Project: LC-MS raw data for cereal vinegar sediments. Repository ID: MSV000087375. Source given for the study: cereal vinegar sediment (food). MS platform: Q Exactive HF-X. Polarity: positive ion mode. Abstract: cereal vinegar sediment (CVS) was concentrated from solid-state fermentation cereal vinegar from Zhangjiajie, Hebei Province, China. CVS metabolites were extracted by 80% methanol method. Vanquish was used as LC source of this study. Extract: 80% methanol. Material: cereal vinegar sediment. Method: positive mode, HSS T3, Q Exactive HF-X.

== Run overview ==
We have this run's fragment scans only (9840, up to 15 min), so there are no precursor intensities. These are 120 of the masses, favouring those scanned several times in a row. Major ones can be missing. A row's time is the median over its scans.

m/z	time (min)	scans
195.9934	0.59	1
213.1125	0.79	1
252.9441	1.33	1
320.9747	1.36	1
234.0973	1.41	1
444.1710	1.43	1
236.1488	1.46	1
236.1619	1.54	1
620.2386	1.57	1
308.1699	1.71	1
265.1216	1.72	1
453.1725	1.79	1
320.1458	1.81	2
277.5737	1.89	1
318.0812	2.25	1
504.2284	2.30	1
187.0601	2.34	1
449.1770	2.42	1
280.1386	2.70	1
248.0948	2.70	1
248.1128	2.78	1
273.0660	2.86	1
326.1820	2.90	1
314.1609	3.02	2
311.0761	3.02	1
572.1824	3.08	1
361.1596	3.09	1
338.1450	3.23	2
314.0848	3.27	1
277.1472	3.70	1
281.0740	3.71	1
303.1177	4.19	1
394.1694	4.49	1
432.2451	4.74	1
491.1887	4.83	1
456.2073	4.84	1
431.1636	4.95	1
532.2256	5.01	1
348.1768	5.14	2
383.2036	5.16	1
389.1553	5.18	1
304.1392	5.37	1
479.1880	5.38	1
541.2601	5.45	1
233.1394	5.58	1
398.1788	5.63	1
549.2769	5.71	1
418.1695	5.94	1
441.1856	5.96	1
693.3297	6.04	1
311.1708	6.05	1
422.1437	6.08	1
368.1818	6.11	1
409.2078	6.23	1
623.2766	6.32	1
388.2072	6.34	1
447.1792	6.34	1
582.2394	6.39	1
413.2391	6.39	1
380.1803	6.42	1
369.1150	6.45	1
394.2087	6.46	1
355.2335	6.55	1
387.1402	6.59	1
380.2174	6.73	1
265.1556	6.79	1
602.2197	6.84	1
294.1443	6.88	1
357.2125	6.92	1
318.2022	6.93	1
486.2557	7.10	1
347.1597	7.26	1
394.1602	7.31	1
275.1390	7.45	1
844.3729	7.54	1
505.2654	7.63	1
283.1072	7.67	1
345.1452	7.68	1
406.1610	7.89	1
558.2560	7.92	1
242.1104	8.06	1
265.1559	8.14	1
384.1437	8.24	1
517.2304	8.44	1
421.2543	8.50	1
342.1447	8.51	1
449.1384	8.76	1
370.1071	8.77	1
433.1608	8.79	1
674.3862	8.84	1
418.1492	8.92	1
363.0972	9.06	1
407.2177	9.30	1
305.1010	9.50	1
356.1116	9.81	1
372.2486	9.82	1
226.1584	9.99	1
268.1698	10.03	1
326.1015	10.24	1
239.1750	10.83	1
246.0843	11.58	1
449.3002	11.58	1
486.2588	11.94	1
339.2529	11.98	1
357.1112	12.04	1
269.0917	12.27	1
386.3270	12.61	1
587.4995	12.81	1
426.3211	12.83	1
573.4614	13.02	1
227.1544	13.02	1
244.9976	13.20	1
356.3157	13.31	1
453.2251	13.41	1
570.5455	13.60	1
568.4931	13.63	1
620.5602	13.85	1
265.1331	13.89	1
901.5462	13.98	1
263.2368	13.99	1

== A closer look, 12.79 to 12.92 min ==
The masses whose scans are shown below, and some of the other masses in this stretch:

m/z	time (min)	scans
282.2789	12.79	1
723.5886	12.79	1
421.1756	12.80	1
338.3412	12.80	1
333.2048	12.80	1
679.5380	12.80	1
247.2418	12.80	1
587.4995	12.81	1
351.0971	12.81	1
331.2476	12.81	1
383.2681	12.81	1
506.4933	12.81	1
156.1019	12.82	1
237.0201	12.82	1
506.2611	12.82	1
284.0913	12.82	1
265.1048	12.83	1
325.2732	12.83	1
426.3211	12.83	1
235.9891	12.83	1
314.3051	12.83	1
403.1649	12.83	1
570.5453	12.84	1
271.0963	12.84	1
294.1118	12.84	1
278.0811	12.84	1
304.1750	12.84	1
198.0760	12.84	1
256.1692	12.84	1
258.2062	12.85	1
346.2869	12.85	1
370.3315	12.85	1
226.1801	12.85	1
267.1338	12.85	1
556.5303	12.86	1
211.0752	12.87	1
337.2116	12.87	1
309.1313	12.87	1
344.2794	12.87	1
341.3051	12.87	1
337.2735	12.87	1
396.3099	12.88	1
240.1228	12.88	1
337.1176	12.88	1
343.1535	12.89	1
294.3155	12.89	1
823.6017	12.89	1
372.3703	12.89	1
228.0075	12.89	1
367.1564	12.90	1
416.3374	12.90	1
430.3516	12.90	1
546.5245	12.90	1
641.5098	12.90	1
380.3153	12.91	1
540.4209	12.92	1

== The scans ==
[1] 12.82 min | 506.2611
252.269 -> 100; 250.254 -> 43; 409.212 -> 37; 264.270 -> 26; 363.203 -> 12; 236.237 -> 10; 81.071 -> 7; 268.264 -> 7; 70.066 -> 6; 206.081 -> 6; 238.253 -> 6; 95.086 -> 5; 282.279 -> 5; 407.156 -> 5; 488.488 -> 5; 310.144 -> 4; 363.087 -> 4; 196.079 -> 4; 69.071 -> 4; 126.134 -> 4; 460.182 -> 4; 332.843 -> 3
Fragments with one fitting formula: 95.086 C7H11+, 81.071 C6H9+, 70.066 C4H8N+. Candidate ion formulas, none certain: C23H40NO11+, score 0.14. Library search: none.

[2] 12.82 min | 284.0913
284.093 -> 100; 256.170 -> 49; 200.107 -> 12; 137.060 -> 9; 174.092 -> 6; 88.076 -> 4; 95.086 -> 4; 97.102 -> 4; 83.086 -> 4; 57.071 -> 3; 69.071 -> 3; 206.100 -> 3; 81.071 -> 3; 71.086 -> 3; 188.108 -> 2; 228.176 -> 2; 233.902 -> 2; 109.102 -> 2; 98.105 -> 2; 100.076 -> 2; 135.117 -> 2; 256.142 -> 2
Fragments with one fitting formula: 97.102 C7H13+, 95.086 C7H11+, 88.076 C4H10NO+, 83.086 C6H11+, 57.071 C4H9+. Formula: undetermined. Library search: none.

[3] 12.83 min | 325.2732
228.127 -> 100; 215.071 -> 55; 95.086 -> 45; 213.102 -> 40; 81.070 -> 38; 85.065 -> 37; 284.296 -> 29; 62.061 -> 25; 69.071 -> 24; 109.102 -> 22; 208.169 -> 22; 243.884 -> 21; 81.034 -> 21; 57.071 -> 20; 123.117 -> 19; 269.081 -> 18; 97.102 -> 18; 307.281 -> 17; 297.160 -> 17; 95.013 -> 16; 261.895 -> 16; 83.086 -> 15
Tentative composition C20H37O3+.

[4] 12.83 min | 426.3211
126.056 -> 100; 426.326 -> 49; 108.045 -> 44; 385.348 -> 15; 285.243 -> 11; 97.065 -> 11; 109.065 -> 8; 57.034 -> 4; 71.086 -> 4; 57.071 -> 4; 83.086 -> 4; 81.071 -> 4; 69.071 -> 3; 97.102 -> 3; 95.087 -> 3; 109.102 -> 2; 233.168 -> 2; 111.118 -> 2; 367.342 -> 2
Composition C24H44NO5+; not identified further. Confidence 0.97.

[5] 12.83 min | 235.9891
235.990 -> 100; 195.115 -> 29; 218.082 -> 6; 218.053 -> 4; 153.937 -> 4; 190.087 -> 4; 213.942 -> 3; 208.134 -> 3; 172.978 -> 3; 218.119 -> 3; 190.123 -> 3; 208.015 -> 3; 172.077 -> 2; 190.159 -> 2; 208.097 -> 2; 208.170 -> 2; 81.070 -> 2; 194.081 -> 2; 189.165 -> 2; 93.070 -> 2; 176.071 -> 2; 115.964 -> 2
Formula: undetermined. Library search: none.

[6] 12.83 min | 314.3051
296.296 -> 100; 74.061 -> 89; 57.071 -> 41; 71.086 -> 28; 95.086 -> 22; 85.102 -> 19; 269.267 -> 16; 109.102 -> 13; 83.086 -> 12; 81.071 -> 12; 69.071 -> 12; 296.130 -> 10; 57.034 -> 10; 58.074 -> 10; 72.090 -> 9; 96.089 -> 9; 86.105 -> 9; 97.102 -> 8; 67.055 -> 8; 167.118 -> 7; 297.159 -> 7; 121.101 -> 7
Composition C19H40NO2+; not identified further. Confidence 1.00.

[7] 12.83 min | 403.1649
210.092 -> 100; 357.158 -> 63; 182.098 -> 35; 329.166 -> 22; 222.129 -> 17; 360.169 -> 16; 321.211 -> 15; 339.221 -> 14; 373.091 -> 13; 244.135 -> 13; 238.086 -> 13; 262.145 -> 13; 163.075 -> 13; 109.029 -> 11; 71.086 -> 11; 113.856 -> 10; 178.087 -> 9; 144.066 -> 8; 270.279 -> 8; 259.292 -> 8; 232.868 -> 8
Precursor loses C2H2O3 to 329.166. Likely formula C24H22N2O4 ([M+H]+, ion C24H23N2O4+). Confidence 0.78. Likely class: Carboxylic acids and derivatives.

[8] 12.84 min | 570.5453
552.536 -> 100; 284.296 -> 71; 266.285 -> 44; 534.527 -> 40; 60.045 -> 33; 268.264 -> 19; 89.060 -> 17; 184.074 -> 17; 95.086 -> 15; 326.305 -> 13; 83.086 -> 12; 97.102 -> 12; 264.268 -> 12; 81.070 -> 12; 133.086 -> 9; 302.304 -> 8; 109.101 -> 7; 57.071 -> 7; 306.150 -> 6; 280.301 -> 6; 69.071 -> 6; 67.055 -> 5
Precursor loses 2 H2O to 534.527. Composition C35H72NO4+; not identified further. Confidence 1.00.

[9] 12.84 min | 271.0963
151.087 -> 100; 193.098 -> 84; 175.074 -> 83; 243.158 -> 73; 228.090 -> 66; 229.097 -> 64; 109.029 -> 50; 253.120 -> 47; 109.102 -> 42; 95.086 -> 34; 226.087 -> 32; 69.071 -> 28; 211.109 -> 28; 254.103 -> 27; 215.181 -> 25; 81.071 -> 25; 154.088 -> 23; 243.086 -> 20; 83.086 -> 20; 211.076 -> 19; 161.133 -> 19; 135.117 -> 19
Precursor loses C2H4O2 to 211.076. Composition C16H15O4+; not identified further. A better scan would help confirm this.

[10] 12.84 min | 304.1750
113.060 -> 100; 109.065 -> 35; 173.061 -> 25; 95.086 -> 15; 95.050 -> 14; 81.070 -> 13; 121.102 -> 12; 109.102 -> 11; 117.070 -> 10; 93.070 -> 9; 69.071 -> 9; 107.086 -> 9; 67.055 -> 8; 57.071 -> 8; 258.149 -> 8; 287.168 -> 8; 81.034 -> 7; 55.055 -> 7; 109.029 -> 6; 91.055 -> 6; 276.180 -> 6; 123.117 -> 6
Tentative composition C14H26NO6+. Confidence 0.64.

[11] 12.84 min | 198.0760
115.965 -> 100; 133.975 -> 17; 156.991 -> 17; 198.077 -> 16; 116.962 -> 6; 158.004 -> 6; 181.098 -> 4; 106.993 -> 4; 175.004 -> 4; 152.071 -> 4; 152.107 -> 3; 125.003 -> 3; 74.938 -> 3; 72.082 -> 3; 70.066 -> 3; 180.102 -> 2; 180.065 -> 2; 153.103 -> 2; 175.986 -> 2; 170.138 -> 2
Tentative composition C9H12NO4+. Much of the strong signal is not assigned to this ion.

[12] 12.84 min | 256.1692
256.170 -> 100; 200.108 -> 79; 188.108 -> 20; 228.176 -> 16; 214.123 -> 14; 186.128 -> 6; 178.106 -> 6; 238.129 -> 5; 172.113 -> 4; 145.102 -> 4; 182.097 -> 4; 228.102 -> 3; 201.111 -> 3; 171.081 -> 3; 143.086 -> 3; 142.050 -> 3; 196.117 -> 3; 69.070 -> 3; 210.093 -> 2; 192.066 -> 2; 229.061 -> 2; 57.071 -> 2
Composition C17H22NO+; not identified further. Confidence 0.99.

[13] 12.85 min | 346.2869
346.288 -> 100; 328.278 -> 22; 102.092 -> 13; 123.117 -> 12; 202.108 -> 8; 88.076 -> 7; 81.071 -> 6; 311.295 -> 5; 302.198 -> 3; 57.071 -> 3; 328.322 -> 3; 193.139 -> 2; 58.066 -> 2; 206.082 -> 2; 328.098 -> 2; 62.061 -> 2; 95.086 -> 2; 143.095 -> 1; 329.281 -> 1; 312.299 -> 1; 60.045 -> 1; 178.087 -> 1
Precursor loses H2O to 328.278. Fragments with one fitting formula: 123.117 C9H15+, 102.092 C5H12NO+, 88.076 C4H10NO+, 81.071 C6H9+, 57.071 C4H9+. Candidate ion formulas, none certain: C19H41NO2P+, score 0.15. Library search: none.

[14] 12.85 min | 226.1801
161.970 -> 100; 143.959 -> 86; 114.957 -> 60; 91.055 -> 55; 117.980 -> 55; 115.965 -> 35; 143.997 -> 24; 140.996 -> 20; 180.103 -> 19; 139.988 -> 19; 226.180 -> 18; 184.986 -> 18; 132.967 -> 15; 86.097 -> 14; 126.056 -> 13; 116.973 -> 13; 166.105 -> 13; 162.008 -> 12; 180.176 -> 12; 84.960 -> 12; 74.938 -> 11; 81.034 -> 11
Precursor loses CH2O2 to 180.176. Tentative composition C13H24NO2+. The call may need more than this one scan. Much of the strong signal is not assigned to this ion.

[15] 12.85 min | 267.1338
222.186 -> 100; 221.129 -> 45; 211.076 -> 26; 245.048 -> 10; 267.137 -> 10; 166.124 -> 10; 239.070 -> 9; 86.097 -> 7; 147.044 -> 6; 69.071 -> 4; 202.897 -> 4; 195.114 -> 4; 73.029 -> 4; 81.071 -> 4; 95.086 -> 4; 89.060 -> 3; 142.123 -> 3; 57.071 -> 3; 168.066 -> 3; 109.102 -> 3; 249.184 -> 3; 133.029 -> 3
Precursor loses CH2O2 to 221.129. Tentative composition C13H19N2O4+. The call may need more than this one scan. Much of the strong signal is not assigned to this ion.

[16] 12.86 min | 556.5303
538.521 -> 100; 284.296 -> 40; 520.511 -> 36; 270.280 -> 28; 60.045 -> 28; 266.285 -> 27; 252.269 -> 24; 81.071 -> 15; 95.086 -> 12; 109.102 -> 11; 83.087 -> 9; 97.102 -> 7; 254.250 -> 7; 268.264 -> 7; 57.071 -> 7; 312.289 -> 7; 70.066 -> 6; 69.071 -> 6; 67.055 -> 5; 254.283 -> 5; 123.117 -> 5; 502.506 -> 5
Precursor loses H2O to 538.521, 2 H2O to 520.511. Likely the lipid Cer 34:0;O3 (C34H69NO4, [M+H]+). Confidence 0.88.

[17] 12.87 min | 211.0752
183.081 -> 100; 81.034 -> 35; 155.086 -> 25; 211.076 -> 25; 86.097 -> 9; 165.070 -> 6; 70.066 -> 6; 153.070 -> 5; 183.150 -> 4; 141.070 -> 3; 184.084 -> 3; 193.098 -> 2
Composition C14H11O2+; not identified further. Confidence 1.00.

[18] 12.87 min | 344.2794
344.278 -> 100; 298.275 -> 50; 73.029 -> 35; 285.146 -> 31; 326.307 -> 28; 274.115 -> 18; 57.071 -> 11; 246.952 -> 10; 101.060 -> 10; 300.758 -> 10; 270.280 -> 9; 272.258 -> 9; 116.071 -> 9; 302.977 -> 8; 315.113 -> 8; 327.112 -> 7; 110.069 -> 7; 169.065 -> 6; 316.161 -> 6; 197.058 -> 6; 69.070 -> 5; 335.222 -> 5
Precursor loses CH2O2 to 298.275, C2H2O3 to 270.280. Fragments with one fitting formula: 116.071 C5H10NO2+, 101.060 C5H9O2+, 73.029 C3H5O2+, 69.070 C5H9+, 57.071 C4H9+. Formula: undetermined. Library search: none.

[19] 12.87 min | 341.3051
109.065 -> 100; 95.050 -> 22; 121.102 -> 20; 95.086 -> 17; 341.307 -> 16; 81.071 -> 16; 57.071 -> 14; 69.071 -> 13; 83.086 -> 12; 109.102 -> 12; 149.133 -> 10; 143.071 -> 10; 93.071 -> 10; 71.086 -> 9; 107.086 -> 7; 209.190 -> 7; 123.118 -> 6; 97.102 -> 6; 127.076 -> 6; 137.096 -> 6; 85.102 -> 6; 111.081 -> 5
Likely formula C21H40O3 ([M+H]+, ion C21H41O3+). Confidence 0.93.

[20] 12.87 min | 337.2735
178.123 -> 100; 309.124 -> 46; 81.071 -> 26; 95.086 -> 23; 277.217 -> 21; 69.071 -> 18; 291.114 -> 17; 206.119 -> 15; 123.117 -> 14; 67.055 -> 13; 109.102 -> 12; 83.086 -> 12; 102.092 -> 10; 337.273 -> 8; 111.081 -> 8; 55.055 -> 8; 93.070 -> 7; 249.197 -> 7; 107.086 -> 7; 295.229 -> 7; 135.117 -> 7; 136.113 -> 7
Composition C21H37O3+; not identified further. Much of the strong signal is not assigned to this ion.

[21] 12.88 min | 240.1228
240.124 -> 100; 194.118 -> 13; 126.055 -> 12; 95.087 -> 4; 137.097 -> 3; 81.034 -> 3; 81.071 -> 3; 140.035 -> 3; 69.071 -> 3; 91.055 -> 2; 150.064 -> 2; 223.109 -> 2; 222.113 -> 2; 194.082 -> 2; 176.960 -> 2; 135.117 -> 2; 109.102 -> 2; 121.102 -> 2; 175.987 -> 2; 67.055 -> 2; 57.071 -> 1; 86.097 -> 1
Likely formula C12H17NO4 ([M+H]+, ion C12H18NO4+). Confidence 0.92.

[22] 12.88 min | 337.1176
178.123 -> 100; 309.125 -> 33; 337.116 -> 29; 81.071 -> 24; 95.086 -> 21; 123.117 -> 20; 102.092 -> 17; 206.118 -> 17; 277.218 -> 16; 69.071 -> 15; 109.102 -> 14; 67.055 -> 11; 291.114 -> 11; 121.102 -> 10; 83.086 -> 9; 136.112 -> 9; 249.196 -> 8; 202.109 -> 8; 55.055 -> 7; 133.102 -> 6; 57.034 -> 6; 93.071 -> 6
Precursor loses CO to 309.125, CH2O2 to 291.114. Fragments with one fitting formula: 123.117 C9H15+, 109.102 C8H13+, 102.092 C5H12NO+, 95.086 C7H11+, 81.071 C6H9+. Candidate ion formulas, none certain: C19H17N2O4+, score 0.67; C11H21N4O6S+, score 0.18. If right, neutral C19H16N2O4, [M+H]+. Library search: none.

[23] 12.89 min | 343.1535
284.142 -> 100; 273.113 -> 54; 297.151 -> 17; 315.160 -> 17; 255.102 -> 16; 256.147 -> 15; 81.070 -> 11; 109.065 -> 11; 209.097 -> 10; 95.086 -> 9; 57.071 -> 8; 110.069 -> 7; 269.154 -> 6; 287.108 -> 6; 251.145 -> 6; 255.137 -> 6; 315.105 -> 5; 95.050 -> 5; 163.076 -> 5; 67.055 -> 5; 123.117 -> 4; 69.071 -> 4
Composition C20H23O5+; not identified further. Confidence 0.99.

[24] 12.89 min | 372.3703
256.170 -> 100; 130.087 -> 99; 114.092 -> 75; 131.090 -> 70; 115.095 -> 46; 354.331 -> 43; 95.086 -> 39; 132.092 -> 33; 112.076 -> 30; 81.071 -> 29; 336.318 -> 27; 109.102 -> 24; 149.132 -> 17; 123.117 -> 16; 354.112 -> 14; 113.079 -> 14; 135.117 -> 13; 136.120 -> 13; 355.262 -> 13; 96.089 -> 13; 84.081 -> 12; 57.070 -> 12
Fragments with one fitting formula: 130.087 C6H12NO2+, 114.092 C6H12NO+, 112.076 C6H10NO+, 95.086 C7H11+, 81.071 C6H9+. Formula: undetermined. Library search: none.

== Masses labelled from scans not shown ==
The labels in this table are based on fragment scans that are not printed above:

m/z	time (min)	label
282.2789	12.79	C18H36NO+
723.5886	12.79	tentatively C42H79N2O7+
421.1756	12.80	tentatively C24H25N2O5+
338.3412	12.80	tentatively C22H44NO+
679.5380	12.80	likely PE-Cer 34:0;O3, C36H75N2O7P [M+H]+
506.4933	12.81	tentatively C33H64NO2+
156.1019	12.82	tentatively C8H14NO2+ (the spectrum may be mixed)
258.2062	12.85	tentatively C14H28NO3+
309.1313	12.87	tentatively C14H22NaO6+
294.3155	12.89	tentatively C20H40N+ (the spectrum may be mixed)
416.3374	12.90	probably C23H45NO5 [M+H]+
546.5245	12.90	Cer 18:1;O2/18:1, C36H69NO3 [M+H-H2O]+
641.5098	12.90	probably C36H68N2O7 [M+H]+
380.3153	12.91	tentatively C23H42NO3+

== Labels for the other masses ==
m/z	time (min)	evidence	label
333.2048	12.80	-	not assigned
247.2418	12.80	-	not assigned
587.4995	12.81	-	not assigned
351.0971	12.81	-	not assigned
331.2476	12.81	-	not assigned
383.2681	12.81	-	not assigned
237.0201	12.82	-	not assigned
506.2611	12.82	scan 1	not assigned
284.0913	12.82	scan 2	not assigned
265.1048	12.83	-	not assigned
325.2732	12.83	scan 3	tentatively C20H37O3+
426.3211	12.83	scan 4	C24H44NO5+
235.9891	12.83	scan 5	not assigned
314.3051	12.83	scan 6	C19H40NO2+
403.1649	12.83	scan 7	probably C24H22N2O4 [M+H]+
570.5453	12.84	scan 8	C35H72NO4+
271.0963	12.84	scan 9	probably C16H15O4+
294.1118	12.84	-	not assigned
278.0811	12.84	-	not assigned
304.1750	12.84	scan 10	tentatively C14H26NO6+
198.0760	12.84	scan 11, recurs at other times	tentatively C9H12NO4+ (the spectrum may be mixed) (perhaps background, or a peak's tail)
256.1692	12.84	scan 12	C17H22NO+
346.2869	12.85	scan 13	not assigned
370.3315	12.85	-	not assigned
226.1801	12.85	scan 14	tentatively C13H24NO2+ (the spectrum may be mixed)
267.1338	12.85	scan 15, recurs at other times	tentatively C13H19N2O4+ (the spectrum may be mixed) (perhaps background, or a peak's tail)
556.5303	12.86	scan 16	likely Cer 34:0;O3, C34H69NO4 [M+H]+
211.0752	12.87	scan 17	C14H11O2+
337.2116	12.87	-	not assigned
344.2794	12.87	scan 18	not assigned
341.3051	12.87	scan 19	probably C21H40O3 [M+H]+
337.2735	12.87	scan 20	probably C21H37O3+ (the spectrum may be mixed)
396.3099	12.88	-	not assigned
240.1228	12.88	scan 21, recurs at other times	probably C12H17NO4 [M+H]+ (perhaps background, or a peak's tail)
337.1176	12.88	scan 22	not assigned
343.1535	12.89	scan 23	C20H23O5+
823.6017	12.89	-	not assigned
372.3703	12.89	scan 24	not assigned
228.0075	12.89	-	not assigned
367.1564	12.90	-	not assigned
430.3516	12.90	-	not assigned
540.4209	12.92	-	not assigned